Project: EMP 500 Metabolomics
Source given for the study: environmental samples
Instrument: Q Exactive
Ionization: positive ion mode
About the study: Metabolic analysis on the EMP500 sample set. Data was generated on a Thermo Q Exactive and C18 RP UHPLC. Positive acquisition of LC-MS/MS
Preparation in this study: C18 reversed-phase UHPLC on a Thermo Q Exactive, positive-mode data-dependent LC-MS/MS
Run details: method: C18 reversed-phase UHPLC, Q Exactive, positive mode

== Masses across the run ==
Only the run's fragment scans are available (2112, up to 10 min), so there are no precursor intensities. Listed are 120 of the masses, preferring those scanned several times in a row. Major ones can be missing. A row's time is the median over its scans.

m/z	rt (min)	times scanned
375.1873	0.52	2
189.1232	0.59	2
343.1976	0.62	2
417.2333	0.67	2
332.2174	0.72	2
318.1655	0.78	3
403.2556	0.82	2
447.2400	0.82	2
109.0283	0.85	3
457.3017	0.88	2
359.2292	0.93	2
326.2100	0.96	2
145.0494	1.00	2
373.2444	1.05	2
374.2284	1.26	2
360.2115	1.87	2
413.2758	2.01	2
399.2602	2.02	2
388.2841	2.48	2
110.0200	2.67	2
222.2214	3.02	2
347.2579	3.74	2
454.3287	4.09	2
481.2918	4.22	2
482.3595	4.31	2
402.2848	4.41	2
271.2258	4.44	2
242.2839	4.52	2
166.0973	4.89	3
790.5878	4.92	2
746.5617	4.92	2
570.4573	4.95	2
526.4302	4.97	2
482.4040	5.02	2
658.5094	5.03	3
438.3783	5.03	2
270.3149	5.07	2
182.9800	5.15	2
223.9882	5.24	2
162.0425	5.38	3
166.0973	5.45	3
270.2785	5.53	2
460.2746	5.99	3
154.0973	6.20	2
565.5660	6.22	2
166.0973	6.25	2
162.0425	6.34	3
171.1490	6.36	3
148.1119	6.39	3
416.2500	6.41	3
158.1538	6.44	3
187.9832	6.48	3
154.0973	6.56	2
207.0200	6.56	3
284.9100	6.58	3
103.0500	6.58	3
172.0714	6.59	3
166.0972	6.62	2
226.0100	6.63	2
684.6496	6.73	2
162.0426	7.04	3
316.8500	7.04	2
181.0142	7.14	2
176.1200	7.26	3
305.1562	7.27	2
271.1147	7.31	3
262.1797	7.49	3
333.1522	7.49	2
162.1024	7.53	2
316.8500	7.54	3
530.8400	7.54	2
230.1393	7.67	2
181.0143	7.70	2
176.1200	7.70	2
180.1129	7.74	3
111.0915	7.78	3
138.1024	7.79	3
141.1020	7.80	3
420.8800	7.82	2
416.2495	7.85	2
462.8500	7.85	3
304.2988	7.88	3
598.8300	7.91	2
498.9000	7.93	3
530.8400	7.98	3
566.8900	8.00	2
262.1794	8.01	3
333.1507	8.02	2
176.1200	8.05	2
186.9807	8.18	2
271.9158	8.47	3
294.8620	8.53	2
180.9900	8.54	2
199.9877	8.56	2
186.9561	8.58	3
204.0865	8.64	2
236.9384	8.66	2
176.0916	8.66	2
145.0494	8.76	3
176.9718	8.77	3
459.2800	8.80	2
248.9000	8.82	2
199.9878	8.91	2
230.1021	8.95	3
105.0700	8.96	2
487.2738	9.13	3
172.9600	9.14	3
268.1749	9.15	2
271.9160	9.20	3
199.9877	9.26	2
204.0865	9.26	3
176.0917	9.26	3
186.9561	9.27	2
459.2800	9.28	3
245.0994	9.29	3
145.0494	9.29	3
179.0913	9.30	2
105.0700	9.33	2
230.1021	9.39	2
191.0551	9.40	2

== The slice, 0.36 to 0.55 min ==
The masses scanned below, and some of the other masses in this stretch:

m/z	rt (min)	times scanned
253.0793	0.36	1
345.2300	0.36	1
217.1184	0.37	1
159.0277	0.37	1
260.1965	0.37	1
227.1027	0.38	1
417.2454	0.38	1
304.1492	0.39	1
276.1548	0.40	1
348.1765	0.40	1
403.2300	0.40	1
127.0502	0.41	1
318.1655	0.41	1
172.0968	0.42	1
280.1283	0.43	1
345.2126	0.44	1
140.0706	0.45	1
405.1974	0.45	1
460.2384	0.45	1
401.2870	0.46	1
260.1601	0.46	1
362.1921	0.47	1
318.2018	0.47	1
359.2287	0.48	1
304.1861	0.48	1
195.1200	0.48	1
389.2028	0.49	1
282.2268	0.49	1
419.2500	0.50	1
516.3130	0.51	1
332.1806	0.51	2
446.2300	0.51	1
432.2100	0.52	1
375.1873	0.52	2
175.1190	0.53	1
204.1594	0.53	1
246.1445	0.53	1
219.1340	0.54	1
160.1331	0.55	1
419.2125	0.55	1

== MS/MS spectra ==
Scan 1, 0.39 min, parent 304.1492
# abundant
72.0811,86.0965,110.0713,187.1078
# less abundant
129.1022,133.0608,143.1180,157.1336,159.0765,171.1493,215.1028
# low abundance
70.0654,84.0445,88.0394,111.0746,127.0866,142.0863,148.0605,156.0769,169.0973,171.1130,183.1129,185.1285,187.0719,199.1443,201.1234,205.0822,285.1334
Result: Likely formula C12H21N3O6 ([M+H]+, ion C12H22N3O6+).
Peak assignments: 70.0654: C4H8N+; 72.0811: C4H10N+; 84.0445: C4H6NO+; 86.0965: C5H12N+; 88.0394: C3H6NO2+; 110.0713: C5H8N3+; 127.0866: C6H11N2O+; 129.1022: C6H13N2O+; 133.0608: C4H9N2O3+; 142.0863: C7H12NO2+; 143.1180: C7H15N2O+; 148.0605: C5H10NO4+; 156.0769: C6H10N3O2+; 157.1336: C8H17N2O+; 159.0765: C6H11N2O3+; 169.0973: C8H13N2O2+; 171.1130: C8H15N2O2+; 171.1493: C9H19N2O+; 183.1129: C9H15N2O2+; 185.1285: C9H17N2O2+; 187.0719: C7H11N2O4+; 187.1078: C8H15N2O3+; 199.1443: C10H19N2O2+; 201.1234: C9H17N2O3+; 205.0822: C7H13N2O5+ (loss of C5H9NO); 215.1028: C9H15N2O4+ (loss of C3H7NO2)

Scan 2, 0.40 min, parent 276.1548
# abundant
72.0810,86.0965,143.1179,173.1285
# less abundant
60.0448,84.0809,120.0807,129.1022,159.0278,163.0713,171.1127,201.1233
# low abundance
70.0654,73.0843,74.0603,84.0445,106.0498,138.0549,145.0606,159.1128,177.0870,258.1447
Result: Likely formula C11H21N3O5 ([M+H]+, ion C11H22N3O5+).
Peak assignments: 60.0448: C2H6NO+; 70.0654: C4H8N+; 72.0810: C4H10N+; 74.0603: C3H8NO+; 84.0445: C4H6NO+; 84.0809: C5H10N+; 86.0965: C5H12N+; 106.0498: C3H8NO3+; 120.0807: C8H10N+; 129.1022: C6H13N2O+; 138.0549: C7H8NO2+; 143.1179: C7H15N2O+; 145.0606: C5H9N2O3+; 159.1128: C7H15N2O2+; 163.0713: C5H11N2O4+; 171.1127: C8H15N2O2+; 173.1285: C8H17N2O2+; 177.0870: C6H13N2O4+ (loss of C5H9NO); 201.1233: C9H17N2O3+ (loss of C2H5NO2); 258.1447: C11H20N3O4+ (loss of H2O)

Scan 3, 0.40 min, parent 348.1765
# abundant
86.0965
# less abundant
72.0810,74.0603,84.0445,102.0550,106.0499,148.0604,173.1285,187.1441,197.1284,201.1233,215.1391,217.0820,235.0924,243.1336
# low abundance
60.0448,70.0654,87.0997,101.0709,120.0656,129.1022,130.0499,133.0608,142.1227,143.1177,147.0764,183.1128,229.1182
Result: Likely formula C14H25N3O7 ([M+H]+, ion C14H26N3O7+). Class: Polypeptides.
Structure candidates for C14H25N3O7 [M+H]+, most likely first: Ile-Thr-Asp, CCC(C)C(N)C(=O)NC(C(=O)NC(CC(=O)O)C(=O)O)C(C)O, p=0.10; Leu-Thr-Asp, CC(C)CC(N)C(=O)NC(C(=O)NC(CC(=O)O)C(=O)O)C(C)O, p=0.07; not listed, p=0.83
Peak assignments: 60.0448: C2H6NO+; 70.0654: C4H8N+; 72.0810: C4H10N+; 74.0603: C3H8NO+; 84.0445: C4H6NO+; 86.0965: C5H12N+; 101.0709: C4H9N2O+; 102.0550: C4H8NO2+; 106.0499: C3H8NO3+; 120.0656: C4H10NO3+; 129.1022: C6H13N2O+; 130.0499: C5H8NO3+; 133.0608: C4H9N2O3+; 142.1227: C8H16NO+; 143.1177: C7H15N2O+; 147.0764: C5H11N2O3+; 148.0604: C5H10NO4+; 173.1285: C8H17N2O2+; 183.1128: C9H15N2O2+; 187.1441: C9H19N2O2+; 197.1284: C10H17N2O2+; 201.1233: C9H17N2O3+; 215.1391: C10H19N2O3+; 217.0820: C8H13N2O5+; 229.1182: C10H17N2O4+; 235.0924: C8H15N2O6+; 243.1336: C11H19N2O4+

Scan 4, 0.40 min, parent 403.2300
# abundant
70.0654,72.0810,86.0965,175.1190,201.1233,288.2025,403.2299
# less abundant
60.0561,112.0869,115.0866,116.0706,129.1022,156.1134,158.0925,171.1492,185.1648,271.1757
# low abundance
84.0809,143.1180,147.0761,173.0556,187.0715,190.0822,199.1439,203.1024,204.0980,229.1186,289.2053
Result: Likely formula C16H30N6O6 ([M+H]+, ion C16H31N6O6+). Class: Polypeptides.
Peak assignments: 70.0654: C4H8N+; 72.0810: C4H10N+; 84.0809: C5H10N+; 86.0965: C5H12N+; 112.0869: C5H10N3+; 115.0866: C5H11N2O+; 116.0706: C5H10NO2+; 129.1022: C6H13N2O+; 143.1180: C7H15N2O+; 147.0761: C5H11N2O3+; 156.1134: C7H14N3O+; 158.0925: C6H12N3O2+; 171.1492: C9H19N2O+; 173.0556: C6H9N2O4+; 175.1190: C6H15N4O2+; 185.1648: C10H21N2O+; 187.0715: C7H11N2O4+; 190.0822: C6H12N3O4+; 199.1439: C10H19N2O2+; 201.1233: C9H17N2O3+; 203.1024: C8H15N2O4+; 204.0980: C7H14N3O4+; 229.1186: C10H17N2O4+; 271.1757: C12H23N4O3+; 288.2025: C12H26N5O3+; 403.2299: C16H31N6O6+ precursor

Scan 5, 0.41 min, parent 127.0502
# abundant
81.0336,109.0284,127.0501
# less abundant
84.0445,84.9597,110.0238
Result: Ion formula C5H7N2O2+; adduct and structure open. This scan alone may not settle the call.

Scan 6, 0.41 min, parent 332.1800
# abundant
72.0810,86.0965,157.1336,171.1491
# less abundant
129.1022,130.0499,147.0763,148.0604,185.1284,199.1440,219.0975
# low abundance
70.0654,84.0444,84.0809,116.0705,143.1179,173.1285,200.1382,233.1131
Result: Likely formula C14H25N3O6 ([M+H]+, ion C14H26N3O6+).
Structure candidates for C14H25N3O6 [M+H]+, most likely first: Val-Val-Asp, CC(C)C(N)C(=O)NC(C(=O)NC(CC(=O)O)C(=O)O)C(C)C, p=0.16; not listed, p=0.84
Peak assignments: 70.0654: C4H8N+; 72.0810: C4H10N+; 84.0444: C4H6NO+; 84.0809: C5H10N+; 86.0965: C5H12N+; 116.0705: C5H10NO2+; 129.1022: C6H13N2O+; 130.0499: C5H8NO3+; 143.1179: C7H15N2O+; 147.0763: C5H11N2O3+; 148.0604: C5H10NO4+; 157.1336: C8H17N2O+; 171.1491: C9H19N2O+; 173.1285: C8H17N2O2+; 185.1284: C9H17N2O2+; 199.1440: C10H19N2O2+; 219.0975: C8H15N2O5+; 233.1131: C9H17N2O5+ (loss of C5H9NO)

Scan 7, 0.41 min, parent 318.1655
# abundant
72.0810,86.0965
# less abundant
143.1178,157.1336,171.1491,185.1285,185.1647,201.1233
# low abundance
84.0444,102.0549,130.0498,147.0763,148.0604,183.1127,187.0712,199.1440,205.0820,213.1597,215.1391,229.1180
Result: Likely formula C13H23N3O6 ([M+H]+, ion C13H24N3O6+).
Structure candidates for C13H23N3O6 [M+H]+, most likely first: Ala-Val-Glu, CC(N)C(=O)NC(C(=O)NC(CCC(=O)O)C(=O)O)C(C)C, p=0.09; Val-Ala-Glu, CC(NC(=O)C(N)C(C)C)C(=O)NC(CCC(=O)O)C(=O)O, p=0.07; Gly-Ile-Glu, CCC(C)C(NC(=O)CN)C(=O)NC(CCC(=O)O)C(=O)O, p=0.03; not listed, p=0.81
Peak assignments: 72.0810: C4H10N+; 84.0444: C4H6NO+; 86.0965: C5H12N+; 102.0549: C4H8NO2+; 130.0498: C5H8NO3+; 143.1178: C7H15N2O+; 147.0763: C5H11N2O3+; 148.0604: C5H10NO4+; 157.1336: C8H17N2O+; 171.1491: C9H19N2O+; 183.1127: C9H15N2O2+; 185.1285: C9H17N2O2+; 185.1647: C10H21N2O+; 187.0712: C7H11N2O4+; 199.1440: C10H19N2O2+; 201.1233: C9H17N2O3+; 205.0820: C7H13N2O5+; 213.1597: C11H21N2O2+; 215.1391: C10H19N2O3+; 229.1180: C10H17N2O4+ (loss of C3H7NO2)

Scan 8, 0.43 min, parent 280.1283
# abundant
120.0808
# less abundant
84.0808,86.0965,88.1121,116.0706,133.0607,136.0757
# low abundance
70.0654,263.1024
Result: Tentatively Phe-Asn, NC(=O)CC(NC(=O)C(N)Cc1ccccc1)C(=O)O or a related isomer (C13H17N3O4, [M+H]+). Class: Carboxylic acids and derivatives.
Peak assignments: 70.0654: C4H8N+; 84.0808: C5H10N+; 86.0965: C5H12N+; 88.1121: C5H14N+; 116.0706: C5H10NO2+; 120.0808: C8H10N+; 133.0607: C4H9N2O3+; 136.0757: C8H10NO+; 263.1024: C13H15N2O4+ (loss of NH3)

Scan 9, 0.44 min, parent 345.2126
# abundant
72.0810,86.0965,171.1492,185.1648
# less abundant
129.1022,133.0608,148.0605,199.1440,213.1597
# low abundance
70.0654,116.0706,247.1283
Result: Likely formula C15H28N4O5 ([M+H]+, ion C15H29N4O5+).
Peak assignments: 70.0654: C4H8N+; 72.0810: C4H10N+; 86.0965: C5H12N+; 116.0706: C5H10NO2+; 129.1022: C6H13N2O+; 133.0608: C4H9N2O3+; 148.0605: C5H10NO4+; 171.1492: C9H19N2O+; 185.1648: C10H21N2O+; 199.1440: C10H19N2O2+; 213.1597: C11H21N2O2+; 247.1283: C10H19N2O5+ (loss of C5H10N2)

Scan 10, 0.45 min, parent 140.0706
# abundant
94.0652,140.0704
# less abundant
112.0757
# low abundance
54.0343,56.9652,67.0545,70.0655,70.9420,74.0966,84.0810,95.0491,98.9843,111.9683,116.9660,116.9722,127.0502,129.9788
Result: Ion formula C7H10NO2+; adduct and structure open.
Peak assignments: 54.0343: C3H4N+ (loss of C4H6O2); 67.0545: C5H7+ (loss of C2H3NO2); 70.0655: C4H8N+ (loss of C3H2O2); 84.0810: C5H10N+ (loss of C2O2); 94.0652: C6H8N+ (loss of CH2O2); 95.0491: C6H7O+ (loss of CH3NO); 112.0757: C6H10NO+ (loss of CO); 140.0704: C7H10NO2+ precursor

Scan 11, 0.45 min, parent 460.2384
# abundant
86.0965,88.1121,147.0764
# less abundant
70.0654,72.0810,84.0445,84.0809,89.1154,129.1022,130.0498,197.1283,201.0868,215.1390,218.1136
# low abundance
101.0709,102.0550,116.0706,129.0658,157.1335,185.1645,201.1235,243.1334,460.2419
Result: Ion formula C19H34N5O8+; adduct and structure open.
Peak assignments: 70.0654: C4H8N+; 72.0810: C4H10N+; 84.0445: C4H6NO+; 84.0809: C5H10N+; 86.0965: C5H12N+; 88.1121: C5H14N+; 101.0709: C4H9N2O+; 102.0550: C4H8NO2+; 116.0706: C5H10NO2+; 129.0658: C5H9N2O2+; 129.1022: C6H13N2O+; 130.0498: C5H8NO3+; 147.0764: C5H11N2O3+; 157.1335: C8H17N2O+; 185.1645: C10H21N2O+; 197.1283: C10H17N2O2+; 201.0868: C8H13N2O4+; 201.1235: C9H17N2O3+; 215.1390: C10H19N2O3+; 218.1136: C8H16N3O4+; 243.1334: C11H19N2O4+; 460.2419: C19H34N5O8+ precursor

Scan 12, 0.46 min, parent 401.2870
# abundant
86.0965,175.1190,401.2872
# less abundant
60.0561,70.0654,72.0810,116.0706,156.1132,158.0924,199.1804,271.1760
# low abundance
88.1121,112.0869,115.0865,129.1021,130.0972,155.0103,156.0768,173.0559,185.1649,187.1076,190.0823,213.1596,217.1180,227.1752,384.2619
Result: [M+H]+ of C18H36N6O4: isoleucylleucylarginine, CCC(C)C(N)C(=O)NC(CC(C)C)C(=O)NC(CCCN=C(N)N)C(=O)O, or an isomer much like it. Class: Polypeptides.
Peak assignments: 70.0654: C4H8N+; 72.0810: C4H10N+; 86.0965: C5H12N+; 88.1121: C5H14N+; 112.0869: C5H10N3+; 115.0865: C5H11N2O+; 116.0706: C5H10NO2+; 129.1021: C6H13N2O+; 130.0972: C5H12N3O+; 156.0768: C6H10N3O2+; 156.1132: C7H14N3O+; 158.0924: C6H12N3O2+; 173.0559: C6H9N2O4+; 175.1190: C6H15N4O2+; 185.1649: C10H21N2O+; 187.1076: C8H15N2O3+; 190.0823: C6H12N3O4+; 199.1804: C11H23N2O+; 213.1596: C11H21N2O2+; 217.1180: C9H17N2O4+; 227.1752: C12H23N2O2+; 271.1760: C12H23N4O3+; 384.2619: C18H34N5O4+ (loss of NH3); 401.2872: C18H37N6O4+ precursor

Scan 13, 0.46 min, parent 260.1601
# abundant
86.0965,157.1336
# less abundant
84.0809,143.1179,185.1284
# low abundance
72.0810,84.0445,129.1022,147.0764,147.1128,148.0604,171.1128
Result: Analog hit: Leu-Glu | CC(C)CC(N)C(=O)NC(CCC(=O)O)C(=O)O | [M+H]+ | delta -0.9840 | +HN -O. Likely C11H21N3O4, observed as [M+H]+. The formula is firmer than the structure.
Peak assignments: 72.0810: C4H10N+; 84.0445: C4H6NO+; 84.0809: C5H10N+; 86.0965: C5H12N+; 129.1022: C6H13N2O+; 143.1179: C7H15N2O+; 147.0764: C5H11N2O3+; 147.1128: C6H15N2O2+; 148.0604: C5H10NO4+; 171.1128: C8H15N2O2+ (loss of C3H7NO2)

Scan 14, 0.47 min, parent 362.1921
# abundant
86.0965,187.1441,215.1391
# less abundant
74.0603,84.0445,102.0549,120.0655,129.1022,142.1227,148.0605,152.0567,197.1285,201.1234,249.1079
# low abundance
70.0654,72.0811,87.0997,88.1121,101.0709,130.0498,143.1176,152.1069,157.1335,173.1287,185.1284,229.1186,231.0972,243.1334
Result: Likely formula C15H27N3O7 ([M+H]+, ion C15H28N3O7+). Class: Polypeptides.
Structure candidates for C15H27N3O7 [M+H]+, most likely first: Leu-Thr-Glu, CC(C)CC(N)C(=O)NC(C(=O)NC(CCC(=O)O)C(=O)O)C(C)O, p=0.12; Ile-Thr-Glu, CCC(C)C(N)C(=O)NC(C(=O)NC(CCC(=O)O)C(=O)O)C(C)O, p=0.09; not listed, p=0.79
Peak assignments: 70.0654: C4H8N+; 72.0811: C4H10N+; 74.0603: C3H8NO+; 84.0445: C4H6NO+; 86.0965: C5H12N+; 88.1121: C5H14N+; 101.0709: C4H9N2O+; 102.0549: C4H8NO2+; 120.0655: C4H10NO3+; 129.1022: C6H13N2O+; 130.0498: C5H8NO3+; 142.1227: C8H16NO+; 143.1176: C7H15N2O+; 148.0605: C5H10NO4+; 152.1069: C9H14NO+; 157.1335: C8H17N2O+; 173.1287: C8H17N2O2+; 185.1284: C9H17N2O2+; 187.1441: C9H19N2O2+; 197.1285: C10H17N2O2+; 201.1234: C9H17N2O3+; 215.1391: C10H19N2O3+; 229.1186: C10H17N2O4+; 231.0972: C9H15N2O5+; 243.1334: C11H19N2O4+; 249.1079: C9H17N2O6+

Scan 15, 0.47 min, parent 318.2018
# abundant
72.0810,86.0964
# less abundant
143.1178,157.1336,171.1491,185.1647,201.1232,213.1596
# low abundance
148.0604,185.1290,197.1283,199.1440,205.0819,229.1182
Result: Likely formula C14H27N3O5 ([M+H]+, ion C14H28N3O5+). Class: Polypeptides.
Peak assignments: 72.0810: C4H10N+; 86.0964: C5H12N+; 143.1178: C7H15N2O+; 148.0604: C5H10NO4+; 157.1336: C8H17N2O+; 171.1491: C9H19N2O+; 185.1290: C9H17N2O2+; 185.1647: C10H21N2O+; 197.1283: C10H17N2O2+; 199.1440: C10H19N2O2+; 201.1232: C9H17N2O3+; 205.0819: C7H13N2O5+; 213.1596: C11H21N2O2+; 229.1182: C10H17N2O4+ (loss of C4H11NO)

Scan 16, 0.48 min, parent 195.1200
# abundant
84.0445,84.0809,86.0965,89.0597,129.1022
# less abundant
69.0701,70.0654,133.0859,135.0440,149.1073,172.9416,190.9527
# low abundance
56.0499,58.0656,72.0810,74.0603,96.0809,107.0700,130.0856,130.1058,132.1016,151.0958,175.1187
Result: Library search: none. Formula: undetermined. Low-mass fragments fit 129.1022 C6H13N2O+, 86.0965 C5H12N+, 84.0809 C5H10N+, 84.0445 C4H6NO+, 74.0603 C3H8NO+, 72.0810 C4H10N+, 70.0654 C4H8N+, 69.0701 C5H9+. Commonly read as 86.0965 (leucine or isoleucine immonium), 84.0809 (lysine or pipecolate immonium), 84.0445 (glutamate or glutamine fragment), though other structures fit.

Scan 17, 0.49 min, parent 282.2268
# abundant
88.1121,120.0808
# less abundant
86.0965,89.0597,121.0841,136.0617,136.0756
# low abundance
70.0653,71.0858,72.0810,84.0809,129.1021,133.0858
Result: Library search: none. Formula: undetermined. Low-mass fragments fit 88.1121 C5H14N+, 86.0965 C5H12N+, 72.0810 C4H10N+, 71.0858 C5H11+.

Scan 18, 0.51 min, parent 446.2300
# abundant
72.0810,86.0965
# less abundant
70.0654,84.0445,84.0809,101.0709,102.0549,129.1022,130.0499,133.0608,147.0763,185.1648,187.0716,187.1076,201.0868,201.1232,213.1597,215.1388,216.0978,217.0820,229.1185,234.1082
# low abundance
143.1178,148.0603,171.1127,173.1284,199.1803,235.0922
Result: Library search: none. Formula: undetermined. Low-mass fragments fit 173.1284 C8H17N2O2+, 147.0763 C5H11N2O3+, 143.1178 C7H15N2O+, 130.0499 C5H8NO3+, 129.1022 C6H13N2O+, 102.0549 C4H8NO2+, 101.0709 C4H9N2O+, 86.0965 C5H12N+, 84.0809 C5H10N+, 84.0445 C4H6NO+, 72.0810 C4H10N+, 70.0654 C4H8N+. Commonly read as 86.0965 (leucine or isoleucine immonium), though other structures fit.

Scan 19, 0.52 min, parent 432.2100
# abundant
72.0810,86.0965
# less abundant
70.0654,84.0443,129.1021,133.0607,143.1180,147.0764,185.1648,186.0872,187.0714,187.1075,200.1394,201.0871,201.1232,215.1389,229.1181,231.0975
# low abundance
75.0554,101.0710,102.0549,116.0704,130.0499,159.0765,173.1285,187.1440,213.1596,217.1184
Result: Ion formula probably C17H30N5O8+. This scan alone may not settle the call.
Peak assignments: 70.0654: C4H8N+; 72.0810: C4H10N+; 75.0554: C2H7N2O+; 84.0443: C4H6NO+; 86.0965: C5H12N+; 101.0710: C4H9N2O+; 102.0549: C4H8NO2+; 116.0704: C5H10NO2+; 129.1021: C6H13N2O+; 130.0499: C5H8NO3+; 133.0607: C4H9N2O3+; 143.1180: C7H15N2O+; 147.0764: C5H11N2O3+; 159.0765: C6H11N2O3+; 173.1285: C8H17N2O2+; 185.1648: C10H21N2O+; 186.0872: C7H12N3O3+; 187.0714: C7H11N2O4+; 187.1075: C8H15N2O3+; 187.1440: C9H19N2O2+; 200.1394: C9H18N3O2+; 201.0871: C8H13N2O4+; 201.1232: C9H17N2O3+; 213.1596: C11H21N2O2+; 215.1389: C10H19N2O3+; 217.1184: C9H17N2O4+; 229.1181: C10H17N2O4+; 231.0975: C9H15N2O5+

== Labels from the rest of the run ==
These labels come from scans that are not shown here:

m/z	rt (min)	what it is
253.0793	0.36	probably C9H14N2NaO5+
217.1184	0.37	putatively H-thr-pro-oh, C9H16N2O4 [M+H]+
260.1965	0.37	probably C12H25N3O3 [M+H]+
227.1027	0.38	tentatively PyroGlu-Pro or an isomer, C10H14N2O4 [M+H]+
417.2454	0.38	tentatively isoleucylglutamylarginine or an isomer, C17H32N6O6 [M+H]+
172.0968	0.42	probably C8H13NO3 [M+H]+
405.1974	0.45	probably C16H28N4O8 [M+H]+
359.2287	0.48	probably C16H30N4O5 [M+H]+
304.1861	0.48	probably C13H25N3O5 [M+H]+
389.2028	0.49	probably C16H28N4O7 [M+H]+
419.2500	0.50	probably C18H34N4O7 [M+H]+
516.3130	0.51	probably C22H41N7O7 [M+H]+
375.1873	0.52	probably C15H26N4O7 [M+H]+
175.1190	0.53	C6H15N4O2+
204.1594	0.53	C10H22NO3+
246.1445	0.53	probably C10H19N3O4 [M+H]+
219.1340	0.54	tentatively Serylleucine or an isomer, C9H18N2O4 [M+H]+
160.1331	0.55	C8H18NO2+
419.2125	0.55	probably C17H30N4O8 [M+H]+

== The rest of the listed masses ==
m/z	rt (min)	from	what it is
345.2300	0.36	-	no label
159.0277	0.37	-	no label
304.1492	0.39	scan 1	probably C12H21N3O6 [M+H]+
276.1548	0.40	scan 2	probably C11H21N3O5 [M+H]+
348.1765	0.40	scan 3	probably C14H25N3O7 [M+H]+
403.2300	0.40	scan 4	probably C16H30N6O6 [M+H]+
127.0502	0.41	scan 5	probably C5H7N2O2+
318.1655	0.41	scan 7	probably C13H23N3O6 [M+H]+
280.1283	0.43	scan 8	tentatively Phe-Asn or an isomer, C13H17N3O4 [M+H]+
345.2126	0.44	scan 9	probably C15H28N4O5 [M+H]+
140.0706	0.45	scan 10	C7H10NO2+
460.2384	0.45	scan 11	C19H34N5O8+
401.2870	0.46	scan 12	isoleucylleucylarginine or an isomer, C18H36N6O4 [M+H]+
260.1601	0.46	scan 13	probably C11H21N3O4 [M+H]+
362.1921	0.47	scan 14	probably C15H27N3O7 [M+H]+
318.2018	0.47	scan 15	probably C14H27N3O5 [M+H]+
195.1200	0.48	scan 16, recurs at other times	no label (perhaps background, or a peak's tail)
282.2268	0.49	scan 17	no label
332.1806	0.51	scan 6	probably C14H25N3O6 [M+H]+
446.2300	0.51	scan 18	no label
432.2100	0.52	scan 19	tentatively C17H30N5O8+